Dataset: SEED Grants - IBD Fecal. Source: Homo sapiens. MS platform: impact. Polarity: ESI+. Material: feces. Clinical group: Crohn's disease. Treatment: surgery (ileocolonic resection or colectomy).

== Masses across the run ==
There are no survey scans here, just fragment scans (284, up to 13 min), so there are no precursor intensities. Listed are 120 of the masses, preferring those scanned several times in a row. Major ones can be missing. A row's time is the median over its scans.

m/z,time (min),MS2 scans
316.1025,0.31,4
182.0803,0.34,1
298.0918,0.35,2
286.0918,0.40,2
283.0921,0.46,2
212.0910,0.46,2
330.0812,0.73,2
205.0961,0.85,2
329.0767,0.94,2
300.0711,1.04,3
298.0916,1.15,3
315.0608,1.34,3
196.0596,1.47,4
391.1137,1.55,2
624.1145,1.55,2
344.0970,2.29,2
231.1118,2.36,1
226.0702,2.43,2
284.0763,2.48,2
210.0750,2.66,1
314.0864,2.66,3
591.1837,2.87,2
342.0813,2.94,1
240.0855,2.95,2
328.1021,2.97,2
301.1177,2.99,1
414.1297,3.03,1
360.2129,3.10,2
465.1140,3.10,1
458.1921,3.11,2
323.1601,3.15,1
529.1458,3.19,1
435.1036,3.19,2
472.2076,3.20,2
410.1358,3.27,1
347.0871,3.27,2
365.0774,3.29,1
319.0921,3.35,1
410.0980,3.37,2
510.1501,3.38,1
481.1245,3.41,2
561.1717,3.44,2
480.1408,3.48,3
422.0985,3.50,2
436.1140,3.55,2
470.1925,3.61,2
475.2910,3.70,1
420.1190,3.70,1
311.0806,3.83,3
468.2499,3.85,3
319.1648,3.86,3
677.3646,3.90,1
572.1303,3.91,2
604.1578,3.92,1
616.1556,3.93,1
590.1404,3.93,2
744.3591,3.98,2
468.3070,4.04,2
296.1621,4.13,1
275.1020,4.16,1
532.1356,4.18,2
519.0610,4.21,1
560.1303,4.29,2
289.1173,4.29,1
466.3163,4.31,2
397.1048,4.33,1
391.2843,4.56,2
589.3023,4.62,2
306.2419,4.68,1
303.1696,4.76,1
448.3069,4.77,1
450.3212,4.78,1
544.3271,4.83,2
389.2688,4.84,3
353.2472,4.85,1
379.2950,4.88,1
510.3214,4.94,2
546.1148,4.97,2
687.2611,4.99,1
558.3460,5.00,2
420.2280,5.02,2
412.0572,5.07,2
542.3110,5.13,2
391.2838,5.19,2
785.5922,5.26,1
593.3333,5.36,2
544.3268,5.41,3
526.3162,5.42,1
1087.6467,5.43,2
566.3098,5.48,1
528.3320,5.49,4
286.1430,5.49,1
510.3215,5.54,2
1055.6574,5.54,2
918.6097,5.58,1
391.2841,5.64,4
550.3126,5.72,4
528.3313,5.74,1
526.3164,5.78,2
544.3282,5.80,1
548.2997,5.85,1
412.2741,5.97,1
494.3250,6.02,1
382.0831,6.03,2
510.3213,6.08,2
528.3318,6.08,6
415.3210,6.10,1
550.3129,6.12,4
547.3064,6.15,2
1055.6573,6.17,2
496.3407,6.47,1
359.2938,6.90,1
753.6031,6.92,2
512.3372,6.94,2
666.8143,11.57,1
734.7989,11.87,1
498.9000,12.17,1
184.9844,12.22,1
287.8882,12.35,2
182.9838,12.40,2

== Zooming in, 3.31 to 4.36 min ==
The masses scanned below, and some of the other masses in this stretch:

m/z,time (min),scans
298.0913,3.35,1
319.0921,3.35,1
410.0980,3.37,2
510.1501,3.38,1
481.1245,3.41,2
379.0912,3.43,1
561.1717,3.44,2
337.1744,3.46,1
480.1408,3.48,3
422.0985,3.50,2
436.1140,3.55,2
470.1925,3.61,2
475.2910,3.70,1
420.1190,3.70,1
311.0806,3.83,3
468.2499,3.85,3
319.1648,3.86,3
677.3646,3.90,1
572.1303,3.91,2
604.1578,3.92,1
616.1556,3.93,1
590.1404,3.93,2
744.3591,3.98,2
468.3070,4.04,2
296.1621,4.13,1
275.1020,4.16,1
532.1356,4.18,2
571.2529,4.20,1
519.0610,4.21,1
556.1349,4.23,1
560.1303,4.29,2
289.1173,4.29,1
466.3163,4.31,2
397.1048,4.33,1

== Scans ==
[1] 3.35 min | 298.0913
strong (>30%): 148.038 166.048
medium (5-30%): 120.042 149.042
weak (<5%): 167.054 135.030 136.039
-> Likely formula C13H15NO7 ([M+H]+, ion C13H16NO7+). (p = 0.75).
Peak formulas, by exact mass: m/z 120.042 C7H6NO+; m/z 148.038 C8H6NO2+; m/z 166.048 C8H8NO3+

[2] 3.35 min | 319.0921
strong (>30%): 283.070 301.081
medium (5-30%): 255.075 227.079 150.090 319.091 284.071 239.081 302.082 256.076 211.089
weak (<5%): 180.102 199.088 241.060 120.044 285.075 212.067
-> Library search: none. No confident formula. Neutral losses: 2 H2O to 283.070, CH2O2 + H2O to 255.075.

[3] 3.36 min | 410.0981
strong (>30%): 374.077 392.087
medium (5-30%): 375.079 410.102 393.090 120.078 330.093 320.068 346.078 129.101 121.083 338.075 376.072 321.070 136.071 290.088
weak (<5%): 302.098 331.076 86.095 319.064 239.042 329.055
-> Composition C20H16N3O7+; not identified further. This scan alone may not settle the call.

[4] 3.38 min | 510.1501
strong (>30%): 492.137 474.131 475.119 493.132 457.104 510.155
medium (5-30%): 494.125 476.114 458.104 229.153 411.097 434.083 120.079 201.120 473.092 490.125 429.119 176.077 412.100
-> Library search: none. No confident formula. Neutral losses: H2O to 492.137. By mass alone: 120.079 C8H10N+.

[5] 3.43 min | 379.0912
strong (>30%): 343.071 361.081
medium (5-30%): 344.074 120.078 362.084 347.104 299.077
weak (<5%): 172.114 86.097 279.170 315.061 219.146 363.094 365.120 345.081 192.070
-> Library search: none. Candidate ion formulas, none certain: C17H16FN2O7+, score 0.29.

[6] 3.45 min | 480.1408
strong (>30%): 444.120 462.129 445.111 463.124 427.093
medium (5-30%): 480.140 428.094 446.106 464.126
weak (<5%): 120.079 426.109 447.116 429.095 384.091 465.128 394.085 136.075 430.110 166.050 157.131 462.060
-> The ion is best explained as C22H19FN7O5+.
Peak formulas, by exact mass: m/z 120.079 C8H10N+; m/z 427.093 C22H12FN6O3+; m/z 444.120 C22H15FN7O3+; m/z 462.129 C22H17FN7O4+; m/z 480.140 C22H19FN7O5+ (precursor)

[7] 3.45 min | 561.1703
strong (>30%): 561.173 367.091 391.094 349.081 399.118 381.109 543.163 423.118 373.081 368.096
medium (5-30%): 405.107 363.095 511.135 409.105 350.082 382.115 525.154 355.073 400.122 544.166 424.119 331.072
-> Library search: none. Candidate ion formulas, none certain: C18H35N4O12P2+, score 0.20; C26H28F2N4O6P+, score 0.20.

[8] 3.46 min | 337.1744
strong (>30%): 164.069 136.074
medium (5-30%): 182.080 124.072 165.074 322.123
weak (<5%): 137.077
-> Ion formula probably C17H25N2O5+. (p = 0.54).
Peak formulas, by exact mass: m/z 136.074 C8H10NO+; m/z 164.069 C9H10NO2+; m/z 182.080 C9H12NO3+

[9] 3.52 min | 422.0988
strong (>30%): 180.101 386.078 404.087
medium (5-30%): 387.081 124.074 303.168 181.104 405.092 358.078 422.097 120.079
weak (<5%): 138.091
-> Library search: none. Candidate ion formulas, none certain: C19H21FN3O3S2+, score 0.21. Neutral losses: H2O to 404.087. By mass alone: 120.079 C8H10N+.

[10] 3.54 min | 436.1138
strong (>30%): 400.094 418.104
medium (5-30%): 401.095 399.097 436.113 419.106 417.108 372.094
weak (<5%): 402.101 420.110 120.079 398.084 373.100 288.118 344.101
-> The ion is best explained as C20H15FN7O4+.
Peak formulas, by exact mass: m/z 400.094 C20H11FN7O2+; m/z 418.104 C20H13FN7O3+; m/z 436.113 C20H15FN7O4+ (precursor)

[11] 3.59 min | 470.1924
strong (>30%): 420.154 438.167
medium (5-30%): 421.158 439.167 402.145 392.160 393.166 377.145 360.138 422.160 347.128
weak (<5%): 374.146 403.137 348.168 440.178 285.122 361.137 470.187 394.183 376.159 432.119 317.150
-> Likely metal adduct ion. (p = 0.52)

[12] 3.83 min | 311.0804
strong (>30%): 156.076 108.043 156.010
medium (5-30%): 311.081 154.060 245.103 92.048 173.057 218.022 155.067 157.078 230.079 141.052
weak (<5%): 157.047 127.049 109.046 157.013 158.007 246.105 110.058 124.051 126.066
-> Likely Sulfadimethoxine, COc1cc(NS(=O)(=O)c2ccc(N)cc2)nc(OC)n1 (C12H14N4O4S, [M+H]+). (p = 0.79). Class: Benzene and substituted derivatives.
Peak formulas, by exact mass: m/z 92.048 C6H6N+; m/z 108.043 C6H6NO+; m/z 154.060 C6H8N3O2+; m/z 156.010 C6H6NO2S+; m/z 156.076 C6H10N3O2+; m/z 218.022 C6H8N3O4S+; m/z 311.081 C12H15N4O4S+ (precursor)
Structure candidates for C12H14N4O4S [M+H]+, most likely first: Sulfadimethoxine, COc1cc(NS(=O)(=O)c2ccc(N)cc2)nc(OC)n1: 79%; sulphamoprine, COc1cc(OC)nc(NS(=O)(=O)c2ccc(N)cc2)n1: 9%; Sulfadoxine, COc1ncnc(NS(=O)(=O)c2ccc(N)cc2)c1OC: 5%; not listed: 7%

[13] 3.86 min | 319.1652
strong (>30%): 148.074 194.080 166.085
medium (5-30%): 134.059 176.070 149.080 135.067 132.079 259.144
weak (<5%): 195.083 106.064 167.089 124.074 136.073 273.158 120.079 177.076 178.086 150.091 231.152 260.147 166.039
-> Likely formula C17H22N2O4 ([M+H]+, ion C17H23N2O4+). (p = 0.88).
Peak formulas, by exact mass: m/z 106.064 C7H8N+; m/z 132.079 C9H10N+; m/z 134.059 C8H8NO+; m/z 148.074 C9H10NO+; m/z 166.085 C9H12NO2+; m/z 194.080 C10H12NO3+

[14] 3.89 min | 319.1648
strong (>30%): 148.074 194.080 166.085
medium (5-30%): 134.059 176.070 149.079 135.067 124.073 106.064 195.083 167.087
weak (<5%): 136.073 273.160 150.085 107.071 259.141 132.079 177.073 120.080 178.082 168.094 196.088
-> Likely formula C17H22N2O4 ([M+H]+, ion C17H23N2O4+). (p = 0.88).
Peak formulas, by exact mass: m/z 106.064 C7H8N+; m/z 134.059 C8H8NO+; m/z 148.074 C9H10NO+; m/z 166.085 C9H12NO2+; m/z 176.070 C10H10NO2+; m/z 194.080 C10H12NO3+

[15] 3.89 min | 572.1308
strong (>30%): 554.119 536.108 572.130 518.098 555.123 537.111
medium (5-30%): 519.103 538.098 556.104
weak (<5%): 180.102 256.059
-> Precursor ion composition C27H19FN7O7+; no structure assigned.
Peak formulas, by exact mass: m/z 518.098 C27H13FN7O4+; m/z 536.108 C27H15FN7O5+; m/z 554.119 C27H17FN7O6+; m/z 572.130 C27H19FN7O7+ (precursor)

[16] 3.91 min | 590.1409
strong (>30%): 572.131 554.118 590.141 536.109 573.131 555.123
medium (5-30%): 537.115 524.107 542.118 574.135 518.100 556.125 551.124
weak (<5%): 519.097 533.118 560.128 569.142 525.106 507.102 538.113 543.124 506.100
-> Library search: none. No confident formula.

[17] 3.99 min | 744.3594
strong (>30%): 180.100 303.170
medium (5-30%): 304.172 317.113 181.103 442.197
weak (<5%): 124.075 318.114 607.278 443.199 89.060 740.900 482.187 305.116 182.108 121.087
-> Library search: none. Candidate ion formulas, none certain: C34H59NNaO13S+, score 0.37.

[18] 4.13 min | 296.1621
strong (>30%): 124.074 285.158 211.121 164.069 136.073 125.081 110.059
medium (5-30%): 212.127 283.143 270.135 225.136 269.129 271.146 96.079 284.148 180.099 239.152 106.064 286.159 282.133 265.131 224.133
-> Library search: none. No confident formula. By mass alone: 125.081 C5H9N4+, 110.059 C6H8NO+, 106.064 C7H8N+.

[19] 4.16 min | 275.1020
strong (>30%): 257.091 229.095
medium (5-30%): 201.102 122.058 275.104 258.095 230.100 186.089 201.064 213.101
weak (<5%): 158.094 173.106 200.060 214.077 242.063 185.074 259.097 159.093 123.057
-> Composition C14H15N2O4+; not identified further. This scan alone may not settle the call.

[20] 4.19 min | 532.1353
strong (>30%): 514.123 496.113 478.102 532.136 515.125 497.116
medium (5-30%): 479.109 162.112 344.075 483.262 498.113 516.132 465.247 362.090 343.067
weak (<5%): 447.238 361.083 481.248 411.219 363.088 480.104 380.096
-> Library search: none. Candidate ion formulas, none certain: C22H27N3NaO9S+, score 0.25. Neutral losses: 3 H2O to 478.102. By mass alone: 162.112 C7H16NO3+.

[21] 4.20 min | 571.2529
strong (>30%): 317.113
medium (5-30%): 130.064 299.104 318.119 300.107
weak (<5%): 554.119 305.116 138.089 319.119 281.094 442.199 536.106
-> Likely formula C32H34N4O6 ([M+H]+, ion C32H35N4O6+). (p = 0.81).
Peak formulas, by exact mass: m/z 130.064 C9H8N+; m/z 299.104 C21H15O2+; m/z 305.116 C20H17O3+; m/z 317.113 C19H15N3O2+•

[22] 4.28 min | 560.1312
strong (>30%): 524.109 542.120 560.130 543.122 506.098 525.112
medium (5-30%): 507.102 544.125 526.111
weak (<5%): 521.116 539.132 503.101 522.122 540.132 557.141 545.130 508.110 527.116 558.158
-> Formula only (level 4): ion C26H19FN7O7+; adduct uncertain.
Peak formulas, by exact mass: m/z 506.098 C26H13FN7O4+; m/z 521.116 C24H18FN6O7+; m/z 524.109 C26H15FN7O5+; m/z 542.120 C26H17FN7O6+; m/z 560.130 C26H19FN7O7+ (precursor)

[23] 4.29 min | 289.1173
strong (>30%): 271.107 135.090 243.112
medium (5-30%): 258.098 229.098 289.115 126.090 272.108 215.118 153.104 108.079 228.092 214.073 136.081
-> Ion formula probably C15H17N2O4+. The call may need more than this one scan.

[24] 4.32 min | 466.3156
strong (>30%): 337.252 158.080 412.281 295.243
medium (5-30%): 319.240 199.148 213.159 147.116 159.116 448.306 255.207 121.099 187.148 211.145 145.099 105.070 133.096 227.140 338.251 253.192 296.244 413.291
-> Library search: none. No confident formula. Neutral losses: 3 H2O to 412.281. By mass alone: 147.116 C11H15+, 133.096 C5H13N2O2+, 105.070 C8H9+.

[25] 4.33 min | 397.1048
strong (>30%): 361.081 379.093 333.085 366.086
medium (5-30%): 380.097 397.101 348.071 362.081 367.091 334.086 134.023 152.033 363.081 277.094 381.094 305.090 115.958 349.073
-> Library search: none. No confident formula. Neutral losses: H2O to 379.093, 2 H2O to 361.081, CH2O2 + H2O to 333.085.

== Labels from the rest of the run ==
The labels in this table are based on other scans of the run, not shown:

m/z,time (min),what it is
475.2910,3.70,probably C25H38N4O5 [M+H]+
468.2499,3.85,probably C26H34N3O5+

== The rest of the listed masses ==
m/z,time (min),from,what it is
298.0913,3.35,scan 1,probably C13H15NO7 [M+H]+
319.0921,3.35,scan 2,unlabelled
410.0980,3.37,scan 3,probably C20H16N3O7+
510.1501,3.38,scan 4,unlabelled
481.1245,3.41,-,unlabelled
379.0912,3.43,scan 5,unlabelled
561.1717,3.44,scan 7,unlabelled
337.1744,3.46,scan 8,tentatively C17H25N2O5+
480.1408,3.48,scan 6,C22H19FN7O5+
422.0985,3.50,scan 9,unlabelled
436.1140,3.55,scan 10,C20H15FN7O4+
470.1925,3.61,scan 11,probably a metal adduct ion
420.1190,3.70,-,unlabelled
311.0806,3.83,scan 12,"likely Sulfadimethoxine, C12H14N4O4S [M+H]+, often an added standard"
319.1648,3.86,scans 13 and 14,probably C17H22N2O4 [M+H]+
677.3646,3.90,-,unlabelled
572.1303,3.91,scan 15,C27H19FN7O7+
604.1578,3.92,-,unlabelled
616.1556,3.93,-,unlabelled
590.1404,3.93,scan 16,unlabelled
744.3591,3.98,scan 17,unlabelled
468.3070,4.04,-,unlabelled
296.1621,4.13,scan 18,unlabelled
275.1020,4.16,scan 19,probably C14H15N2O4+
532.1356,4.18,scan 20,unlabelled
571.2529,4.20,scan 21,probably C32H34N4O6 [M+H]+
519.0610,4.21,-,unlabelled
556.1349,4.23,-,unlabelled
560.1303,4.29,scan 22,C26H19FN7O7+
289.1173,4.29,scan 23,tentatively C15H17N2O4+
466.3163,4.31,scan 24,unlabelled
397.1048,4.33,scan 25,unlabelled